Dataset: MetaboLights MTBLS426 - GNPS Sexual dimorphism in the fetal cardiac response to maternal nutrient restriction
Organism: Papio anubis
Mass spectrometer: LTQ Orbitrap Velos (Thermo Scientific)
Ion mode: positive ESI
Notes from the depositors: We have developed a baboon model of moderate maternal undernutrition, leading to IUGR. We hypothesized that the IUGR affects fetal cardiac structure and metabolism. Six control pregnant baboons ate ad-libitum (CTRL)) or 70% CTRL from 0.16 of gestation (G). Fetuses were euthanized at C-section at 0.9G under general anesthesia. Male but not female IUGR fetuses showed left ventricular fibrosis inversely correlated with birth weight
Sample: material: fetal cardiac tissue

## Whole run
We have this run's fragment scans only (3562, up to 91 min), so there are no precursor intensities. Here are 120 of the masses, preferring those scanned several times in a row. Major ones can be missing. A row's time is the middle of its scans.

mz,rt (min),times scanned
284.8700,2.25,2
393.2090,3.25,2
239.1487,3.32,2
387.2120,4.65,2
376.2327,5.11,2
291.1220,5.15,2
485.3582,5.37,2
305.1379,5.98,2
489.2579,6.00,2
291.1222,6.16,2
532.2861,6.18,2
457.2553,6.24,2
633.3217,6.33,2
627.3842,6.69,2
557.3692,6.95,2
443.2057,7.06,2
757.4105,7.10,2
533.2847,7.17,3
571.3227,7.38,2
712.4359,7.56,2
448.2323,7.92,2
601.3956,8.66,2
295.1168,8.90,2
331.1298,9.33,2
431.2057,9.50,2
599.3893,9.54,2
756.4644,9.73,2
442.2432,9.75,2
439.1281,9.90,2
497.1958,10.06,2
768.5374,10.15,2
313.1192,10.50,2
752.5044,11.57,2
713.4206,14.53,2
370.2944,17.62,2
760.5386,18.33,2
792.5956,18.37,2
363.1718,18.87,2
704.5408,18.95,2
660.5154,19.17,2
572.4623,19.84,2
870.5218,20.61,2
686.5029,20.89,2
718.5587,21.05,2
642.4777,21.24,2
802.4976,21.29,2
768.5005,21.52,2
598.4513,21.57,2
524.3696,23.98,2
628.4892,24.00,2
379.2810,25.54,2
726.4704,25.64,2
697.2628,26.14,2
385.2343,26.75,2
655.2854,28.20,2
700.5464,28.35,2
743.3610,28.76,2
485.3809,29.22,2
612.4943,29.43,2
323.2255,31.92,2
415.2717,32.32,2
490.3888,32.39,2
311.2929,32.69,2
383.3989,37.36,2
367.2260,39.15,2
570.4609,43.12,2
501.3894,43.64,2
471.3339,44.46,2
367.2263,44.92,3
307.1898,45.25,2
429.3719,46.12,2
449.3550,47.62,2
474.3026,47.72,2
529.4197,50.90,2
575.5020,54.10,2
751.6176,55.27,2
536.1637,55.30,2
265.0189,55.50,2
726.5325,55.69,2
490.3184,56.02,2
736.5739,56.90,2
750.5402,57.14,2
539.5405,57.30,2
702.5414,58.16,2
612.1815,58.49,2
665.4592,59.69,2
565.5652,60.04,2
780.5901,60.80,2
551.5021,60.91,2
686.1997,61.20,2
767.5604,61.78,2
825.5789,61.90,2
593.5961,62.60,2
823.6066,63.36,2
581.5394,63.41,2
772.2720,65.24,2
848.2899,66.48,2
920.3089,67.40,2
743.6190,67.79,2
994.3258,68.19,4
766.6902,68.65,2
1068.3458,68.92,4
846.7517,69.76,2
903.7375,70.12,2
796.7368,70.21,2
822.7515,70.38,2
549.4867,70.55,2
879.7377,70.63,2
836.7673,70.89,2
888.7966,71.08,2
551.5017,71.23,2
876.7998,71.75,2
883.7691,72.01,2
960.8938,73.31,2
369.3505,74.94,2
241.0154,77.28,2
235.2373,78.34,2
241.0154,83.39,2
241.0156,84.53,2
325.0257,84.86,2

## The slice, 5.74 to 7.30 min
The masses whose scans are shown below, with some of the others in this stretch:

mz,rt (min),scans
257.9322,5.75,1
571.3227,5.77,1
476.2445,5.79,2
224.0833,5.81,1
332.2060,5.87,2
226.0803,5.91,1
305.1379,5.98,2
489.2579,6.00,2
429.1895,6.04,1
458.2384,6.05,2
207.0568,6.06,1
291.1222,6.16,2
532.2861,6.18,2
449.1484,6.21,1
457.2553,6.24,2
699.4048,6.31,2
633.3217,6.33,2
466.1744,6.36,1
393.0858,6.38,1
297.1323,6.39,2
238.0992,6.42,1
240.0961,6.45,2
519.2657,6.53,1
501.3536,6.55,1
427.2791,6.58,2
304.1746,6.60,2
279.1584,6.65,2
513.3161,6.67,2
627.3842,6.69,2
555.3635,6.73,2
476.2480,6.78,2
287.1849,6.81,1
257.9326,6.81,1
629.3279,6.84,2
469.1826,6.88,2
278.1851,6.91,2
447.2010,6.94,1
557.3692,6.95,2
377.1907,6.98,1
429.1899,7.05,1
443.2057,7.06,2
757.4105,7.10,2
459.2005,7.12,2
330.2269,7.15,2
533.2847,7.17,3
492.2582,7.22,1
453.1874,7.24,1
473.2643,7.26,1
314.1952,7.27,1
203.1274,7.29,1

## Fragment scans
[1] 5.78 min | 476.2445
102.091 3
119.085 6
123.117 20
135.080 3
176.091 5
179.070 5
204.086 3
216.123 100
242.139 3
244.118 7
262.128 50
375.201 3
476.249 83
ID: By mass alone: 123.117 C9H15+, 119.085 C9H11+.

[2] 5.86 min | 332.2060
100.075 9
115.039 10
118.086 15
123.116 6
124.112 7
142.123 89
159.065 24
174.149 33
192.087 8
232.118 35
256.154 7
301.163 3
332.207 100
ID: Tentative composition C16H30NO6+. (p = 0.83).
Peak formulas, by exact mass: 100.075 = C5H10NO+ | 115.039 = C5H7O3+ | 118.086 = C5H12NO2+ | 123.116 = C9H15+ | 124.112 = C8H14N+ | 142.123 = C8H16NO+ | 159.065 = C7H11O4+ | 174.149 = C9H20NO2+ | 192.087 = C7H14NO5+ | 232.118 = C10H18NO5+ | 256.154 = C13H22NO4+ loss of C3H8O2 | 332.207 = precursor

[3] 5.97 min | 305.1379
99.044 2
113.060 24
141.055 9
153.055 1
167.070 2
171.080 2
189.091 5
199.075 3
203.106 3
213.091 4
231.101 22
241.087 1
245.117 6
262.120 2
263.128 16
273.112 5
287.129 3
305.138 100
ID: Ion formula C17H21O5+; adduct and structure open. (p = 0.99).
Peak formulas, by exact mass: 99.044 = C5H7O2+ | 113.060 = C6H9O2+ | 141.055 = C7H9O3+ | 153.055 = C8H9O3+ | 167.070 = C9H11O3+ | 171.080 = C12H11O+ | 189.091 = C12H13O2+ | 199.075 = C13H11O2+ | 203.106 = C13H15O2+ | 213.091 = C14H13O2+ loss of C3H8O3 | 231.101 = C14H15O3+ loss of C3H6O2 | 245.117 = C15H17O3+ loss of C2H4O2 | 263.128 = C15H19O4+ loss of C2H2O | 273.112 = C16H17O4+ loss of CH4O | 305.138 = precursor

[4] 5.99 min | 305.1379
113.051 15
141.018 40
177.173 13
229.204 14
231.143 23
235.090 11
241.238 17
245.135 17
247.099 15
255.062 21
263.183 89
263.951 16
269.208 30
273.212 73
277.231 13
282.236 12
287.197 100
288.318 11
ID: Ion formula C17H21O5+; adduct and structure open. This scan alone may not settle the call. Much of the strong signal is not assigned to this ion.

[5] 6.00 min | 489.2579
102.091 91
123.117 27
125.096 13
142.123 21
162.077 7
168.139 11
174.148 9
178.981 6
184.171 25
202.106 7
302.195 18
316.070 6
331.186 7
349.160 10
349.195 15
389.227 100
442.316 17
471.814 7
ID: By mass alone: 168.139 C10H18NO+, 142.123 C8H16NO+, 125.096 C8H13O+, 123.117 C9H15+, 102.091 C5H12NO+.

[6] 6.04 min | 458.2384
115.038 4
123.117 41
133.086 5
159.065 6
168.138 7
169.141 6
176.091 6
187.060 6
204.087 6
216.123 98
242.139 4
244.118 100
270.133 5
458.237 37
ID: Tentative formulas, best first: C22H36NO9+, score 0.67. Assuming C22H36NO9+: assigned ions: 270.133 C13H20NO5+, 244.118 C11H18NO5+, 242.139 C12H20NO4+, 216.123 C10H18NO4+, 204.087 C8H14NO5+, 187.060 C8H11O5+, 176.091 C7H14NO4+, 168.138 C10H18NO+, 159.065 C7H11O4+, 133.086 C6H13O3+, 123.117 C9H15+.

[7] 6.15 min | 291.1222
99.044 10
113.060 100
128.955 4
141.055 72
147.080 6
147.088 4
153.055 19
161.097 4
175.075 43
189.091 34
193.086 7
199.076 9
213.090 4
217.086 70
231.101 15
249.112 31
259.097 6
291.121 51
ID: Ion formula C16H19O5+; adduct and structure open. (p = 0.98).
Peak formulas, by exact mass: 99.044 = C5H7O2+ | 113.060 = C6H9O2+ | 141.055 = C7H9O3+ | 147.080 = C10H11O+ | 153.055 = C8H9O3+ | 175.075 = C11H11O2+ | 189.091 = C12H13O2+ | 193.086 = C11H13O3+ loss of C5H6O2 | 199.076 = C13H11O2+ loss of C3H8O3 | 217.086 = C13H13O3+ loss of C3H6O2 | 231.101 = C14H15O3+ loss of C2H4O2 | 249.112 = C14H17O4+ loss of C2H2O | 259.097 = C15H15O4+ loss of CH4O | 291.121 = precursor

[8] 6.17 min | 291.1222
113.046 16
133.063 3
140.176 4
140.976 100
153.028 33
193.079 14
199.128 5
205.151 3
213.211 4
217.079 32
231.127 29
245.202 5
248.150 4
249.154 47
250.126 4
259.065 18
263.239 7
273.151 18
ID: Ion formula C16H19O5+; adduct and structure open. This scan alone may not settle the call. Much of the strong signal is not assigned to this ion.

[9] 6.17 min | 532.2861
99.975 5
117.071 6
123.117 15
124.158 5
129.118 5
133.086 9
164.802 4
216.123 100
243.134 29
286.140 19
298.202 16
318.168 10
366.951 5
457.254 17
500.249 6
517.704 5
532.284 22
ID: Neutral losses: C2H5NO2 to 457.254. By mass alone: 133.086 C6H13O3+, 123.117 C9H15+.

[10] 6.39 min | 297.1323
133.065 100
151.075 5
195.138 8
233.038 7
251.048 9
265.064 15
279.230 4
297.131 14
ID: Tentative formulas, best first: C15H21O6+, score 0.58. If right, neutral C15H20O6, [M+H]+. Assuming C15H21O6+: assigned product ions: 195.138 C12H19O2+, 151.075 C9H11O2+, 133.065 C9H9O+.

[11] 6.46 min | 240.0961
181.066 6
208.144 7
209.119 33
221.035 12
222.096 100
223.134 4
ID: Tentative composition C13H17ClNO+. What was isolated is the M+2 isotope of that ion.

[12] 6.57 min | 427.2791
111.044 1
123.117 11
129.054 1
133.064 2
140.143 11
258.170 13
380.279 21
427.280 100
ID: Tentative formulas, best first: C22H39N2O6+, score 0.81. If right, neutral C22H38N2O6, [M+H]+. Assuming C22H39N2O6+: assigned product ions: 258.170 C13H24NO4+, 140.143 C9H18N+, 133.064 C9H9O+, 129.054 C6H9O3+, 123.117 C9H15+, 111.044 C6H7O2+.

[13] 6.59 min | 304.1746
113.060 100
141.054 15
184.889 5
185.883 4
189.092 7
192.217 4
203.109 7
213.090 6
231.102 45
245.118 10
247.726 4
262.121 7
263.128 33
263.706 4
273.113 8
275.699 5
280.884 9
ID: [M+NH4]+ of C14H22O6; best candidate, uncertain: C=C(C)C(=O)OCCOCCOCCOC(=O)C(=C)C. (p = 0.66).
Candidates for C14H22O6 [M+NH4]+, with the chance of each: 0.66 C=C(C)C(=O)OCCOCCOCCOC(=O)C(=C)C | 0.34 other
Peak formulas, by exact mass: 113.060 = C6H9O2+ | 141.054 = C7H9O3+

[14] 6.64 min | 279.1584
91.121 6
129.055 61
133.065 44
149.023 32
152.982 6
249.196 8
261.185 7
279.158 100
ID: Ion C16H23O4+, likely [M+H]+ of C16H22O4; structure open. (p = 0.95).
Candidates for C16H22O4 [M+H]+, with the chance of each: 0.24 Dibutyl phthalate, CCCCOC(=O)c1ccccc1C(=O)OCCCC | 0.06 Diisobutyl phthalate, CC(C)COC(=O)c1ccccc1C(=O)OCC(C)C | 0.70 other
Peak formulas, by exact mass: 129.055 = C6H9O3+ | 133.065 = C9H9O+ | 149.023 = C8H5O3+ | 279.158 = precursor

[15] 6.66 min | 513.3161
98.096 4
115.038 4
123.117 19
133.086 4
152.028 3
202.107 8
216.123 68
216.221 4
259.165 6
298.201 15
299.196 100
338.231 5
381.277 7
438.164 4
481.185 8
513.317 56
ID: By mass alone: 123.117 C9H15+. Tentative formulas, best first: C26H45N2O8+, score 0.43.

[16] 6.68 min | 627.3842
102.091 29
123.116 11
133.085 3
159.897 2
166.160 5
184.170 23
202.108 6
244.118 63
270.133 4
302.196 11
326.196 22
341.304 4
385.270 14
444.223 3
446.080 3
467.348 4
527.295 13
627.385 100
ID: By mass alone: 123.116 C9H15+. Tentative formulas, best first: C32H55N2O10+, score 0.16.

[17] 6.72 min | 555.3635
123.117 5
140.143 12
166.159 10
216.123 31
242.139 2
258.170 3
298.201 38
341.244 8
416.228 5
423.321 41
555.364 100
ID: Neutral losses: C5H8O4 to 423.321. Tentative formulas, best first: C29H51N2O8+, score 0.52. Assuming C29H51N2O8+: assigned ions: 423.321 C24H43N2O4+, 416.228 C20H34NO8+, 341.244 C18H33N2O4+, 298.201 C16H28NO4+, 258.170 C13H24NO4+, 242.139 C12H20NO4+, 216.123 C10H18NO4+, 166.159 C11H20N+, 140.143 C9H18N+, 123.117 C9H15+.

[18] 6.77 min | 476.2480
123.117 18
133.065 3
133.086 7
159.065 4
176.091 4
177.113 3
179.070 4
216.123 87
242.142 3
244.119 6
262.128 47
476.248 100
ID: By mass alone: 133.086 C6H13O3+, 123.117 C9H15+.

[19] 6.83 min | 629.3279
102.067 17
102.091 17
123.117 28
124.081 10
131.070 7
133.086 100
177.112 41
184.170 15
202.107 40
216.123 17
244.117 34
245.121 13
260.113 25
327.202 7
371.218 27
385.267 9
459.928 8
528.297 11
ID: By mass alone: 133.086 C6H13O3+, 123.117 C9H15+, 102.091 C5H12NO+.

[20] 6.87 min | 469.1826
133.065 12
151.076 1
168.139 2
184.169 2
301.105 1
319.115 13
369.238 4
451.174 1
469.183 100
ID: Tentative composition C24H30NaO8+. (p = 0.54).
Peak formulas, by exact mass: 133.065 = C9H9O+ | 301.105 = C15H18NaO5+ | 319.115 = C15H20NaO6+ | 469.183 = precursor

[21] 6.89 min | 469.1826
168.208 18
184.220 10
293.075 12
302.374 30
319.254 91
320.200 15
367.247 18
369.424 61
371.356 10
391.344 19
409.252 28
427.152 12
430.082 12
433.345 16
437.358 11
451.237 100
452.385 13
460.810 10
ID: Tentative composition C24H30NaO8+. Much of the strong signal is not assigned to this ion.

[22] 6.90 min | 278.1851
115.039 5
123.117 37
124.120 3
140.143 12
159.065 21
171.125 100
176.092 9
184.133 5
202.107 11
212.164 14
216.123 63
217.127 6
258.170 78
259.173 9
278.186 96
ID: By mass alone: 140.143 C9H18N+, 123.117 C9H15+.

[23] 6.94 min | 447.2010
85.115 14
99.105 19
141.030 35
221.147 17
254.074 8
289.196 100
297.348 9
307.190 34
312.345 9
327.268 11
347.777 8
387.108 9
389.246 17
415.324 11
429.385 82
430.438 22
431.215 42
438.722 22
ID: Tentative composition C24H31O8+. Much of the strong signal is not assigned to this ion.

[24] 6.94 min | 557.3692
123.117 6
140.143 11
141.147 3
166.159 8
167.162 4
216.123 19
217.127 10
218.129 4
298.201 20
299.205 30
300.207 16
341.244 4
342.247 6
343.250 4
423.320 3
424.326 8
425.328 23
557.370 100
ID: Neutral losses: C5H8O4 to 425.328. By mass alone: 166.159 C11H20N+, 140.143 C9H18N+, 123.117 C9H15+.

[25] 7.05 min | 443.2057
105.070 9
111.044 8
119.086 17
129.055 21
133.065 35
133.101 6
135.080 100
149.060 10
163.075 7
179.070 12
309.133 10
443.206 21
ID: Tentative composition C25H31O7+. (p = 0.70).
Peak formulas, by exact mass: 105.070 = C8H9+ | 111.044 = C6H7O2+ | 119.086 = C9H11+ | 129.055 = C6H9O3+ | 133.065 = C9H9O+ | 133.101 = C10H13+ | 135.080 = C9H11O+ | 149.060 = C9H9O2+ | 163.075 = C10H11O2+ | 179.070 = C10H11O3+ | 309.133 = C16H21O6+ | 443.206 = precursor

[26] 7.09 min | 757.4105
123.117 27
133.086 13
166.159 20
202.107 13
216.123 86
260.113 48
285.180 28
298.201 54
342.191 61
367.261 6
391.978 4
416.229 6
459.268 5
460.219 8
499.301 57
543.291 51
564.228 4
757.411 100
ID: By mass alone: 166.159 C11H20N+, 123.117 C9H15+. Tentative formulas, best first: C37H61N2O14+, score 0.14.

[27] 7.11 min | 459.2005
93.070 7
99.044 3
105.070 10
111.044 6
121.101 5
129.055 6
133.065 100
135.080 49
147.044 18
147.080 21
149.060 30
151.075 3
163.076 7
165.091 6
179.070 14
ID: Tentative composition C25H31O8+. (p = 0.65).
Peak formulas, by exact mass: 93.070 = C7H9+ | 105.070 = C8H9+ | 111.044 = C6H7O2+ | 121.101 = C9H13+ | 129.055 = C6H9O3+ | 133.065 = C9H9O+ | 135.080 = C9H11O+ | 147.044 = C9H7O2+ | 147.080 = C10H11O+ | 149.060 = C9H9O2+ | 163.076 = C10H11O2+ | 165.091 = C10H13O2+ | 179.070 = C10H11O3+

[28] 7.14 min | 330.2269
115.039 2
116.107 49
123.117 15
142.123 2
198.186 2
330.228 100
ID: Ion C17H32NO5+, likely [M+H]+ of C17H31NO5; structure open. (p = 0.95).
Candidates for C17H31NO5 [M+H]+, with the chance of each: 0.09 COCCN1C(C)(C)CC(OC(=O)CCCC(=O)O)CC1(C)C (in silico) | 0.06 COCCN1C(C)(C)CC(OC(=O)CCC(=O)OC)CC1(C)C (in silico) | 0.85 other
Peak formulas, by exact mass: 115.039 = C5H7O3+ | 116.107 = C6H14NO+ | 123.117 = C9H15+ | 330.228 = precursor

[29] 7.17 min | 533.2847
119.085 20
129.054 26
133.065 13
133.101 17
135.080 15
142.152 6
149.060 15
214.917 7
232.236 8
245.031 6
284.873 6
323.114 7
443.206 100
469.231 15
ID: By mass alone: 135.080 C9H11O+, 133.101 C10H13+, 129.054 C6H9O3+, 119.085 C9H11+. Tentative formulas, best first: C28H41N2O8+, score 0.48.

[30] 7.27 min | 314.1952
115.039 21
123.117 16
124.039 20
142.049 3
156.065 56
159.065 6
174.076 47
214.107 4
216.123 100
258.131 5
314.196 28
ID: Tentative formulas, best first: C16H28NO5+, score 0.90. Assuming C16H28NO5+: assigned product ions: 216.123 C10H18NO4+, 174.076 C7H12NO4+, 159.065 C7H11O4+, 156.065 C7H10NO3+, 124.039 C6H6NO2+, 123.117 C9H15+, 115.039 C5H7O3+.

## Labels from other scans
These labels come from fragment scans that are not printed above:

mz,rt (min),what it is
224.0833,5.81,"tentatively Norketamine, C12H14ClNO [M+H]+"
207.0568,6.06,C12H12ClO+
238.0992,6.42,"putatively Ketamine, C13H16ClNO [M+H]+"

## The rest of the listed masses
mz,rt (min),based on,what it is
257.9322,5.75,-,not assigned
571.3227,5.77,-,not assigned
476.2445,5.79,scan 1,not assigned
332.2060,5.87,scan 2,tentatively C16H30NO6+
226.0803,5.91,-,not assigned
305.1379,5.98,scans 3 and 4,C17H21O5+
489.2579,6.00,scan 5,not assigned
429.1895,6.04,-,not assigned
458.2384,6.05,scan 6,not assigned
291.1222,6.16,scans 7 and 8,C16H19O5+
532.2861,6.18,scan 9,not assigned
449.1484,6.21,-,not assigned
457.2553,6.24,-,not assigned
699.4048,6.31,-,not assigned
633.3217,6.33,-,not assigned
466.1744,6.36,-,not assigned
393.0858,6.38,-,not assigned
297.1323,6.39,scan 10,not assigned
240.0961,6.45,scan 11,perhaps an isotope peak of C13H17ClNO+
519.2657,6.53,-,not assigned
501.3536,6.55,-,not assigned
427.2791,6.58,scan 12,not assigned
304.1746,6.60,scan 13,"tentatively C=C(C)C(=O)OCCOCCOCCOC(=O)C(=C)C, C14H22O6 [M+NH4]+, usually a lab contaminant"
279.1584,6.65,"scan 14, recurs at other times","probably C16H22O4 [M+H]+ (perhaps background, or a peak's tail)"
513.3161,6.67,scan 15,not assigned
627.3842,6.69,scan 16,not assigned
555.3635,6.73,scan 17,not assigned
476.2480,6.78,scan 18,not assigned
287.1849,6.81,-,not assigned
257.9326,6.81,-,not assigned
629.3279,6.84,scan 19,not assigned
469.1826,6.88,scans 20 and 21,tentatively C24H30NaO8+
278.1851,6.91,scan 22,not assigned
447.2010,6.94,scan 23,tentatively C24H31O8+ (the spectrum may be mixed)
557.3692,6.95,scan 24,not assigned
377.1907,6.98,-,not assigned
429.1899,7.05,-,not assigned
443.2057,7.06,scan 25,tentatively C25H31O7+
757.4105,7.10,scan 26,not assigned
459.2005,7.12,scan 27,tentatively C25H31O8+
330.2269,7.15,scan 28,probably C17H31NO5 [M+H]+
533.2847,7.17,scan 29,not assigned
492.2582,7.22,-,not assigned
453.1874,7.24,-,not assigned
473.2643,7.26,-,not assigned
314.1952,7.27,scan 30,not assigned
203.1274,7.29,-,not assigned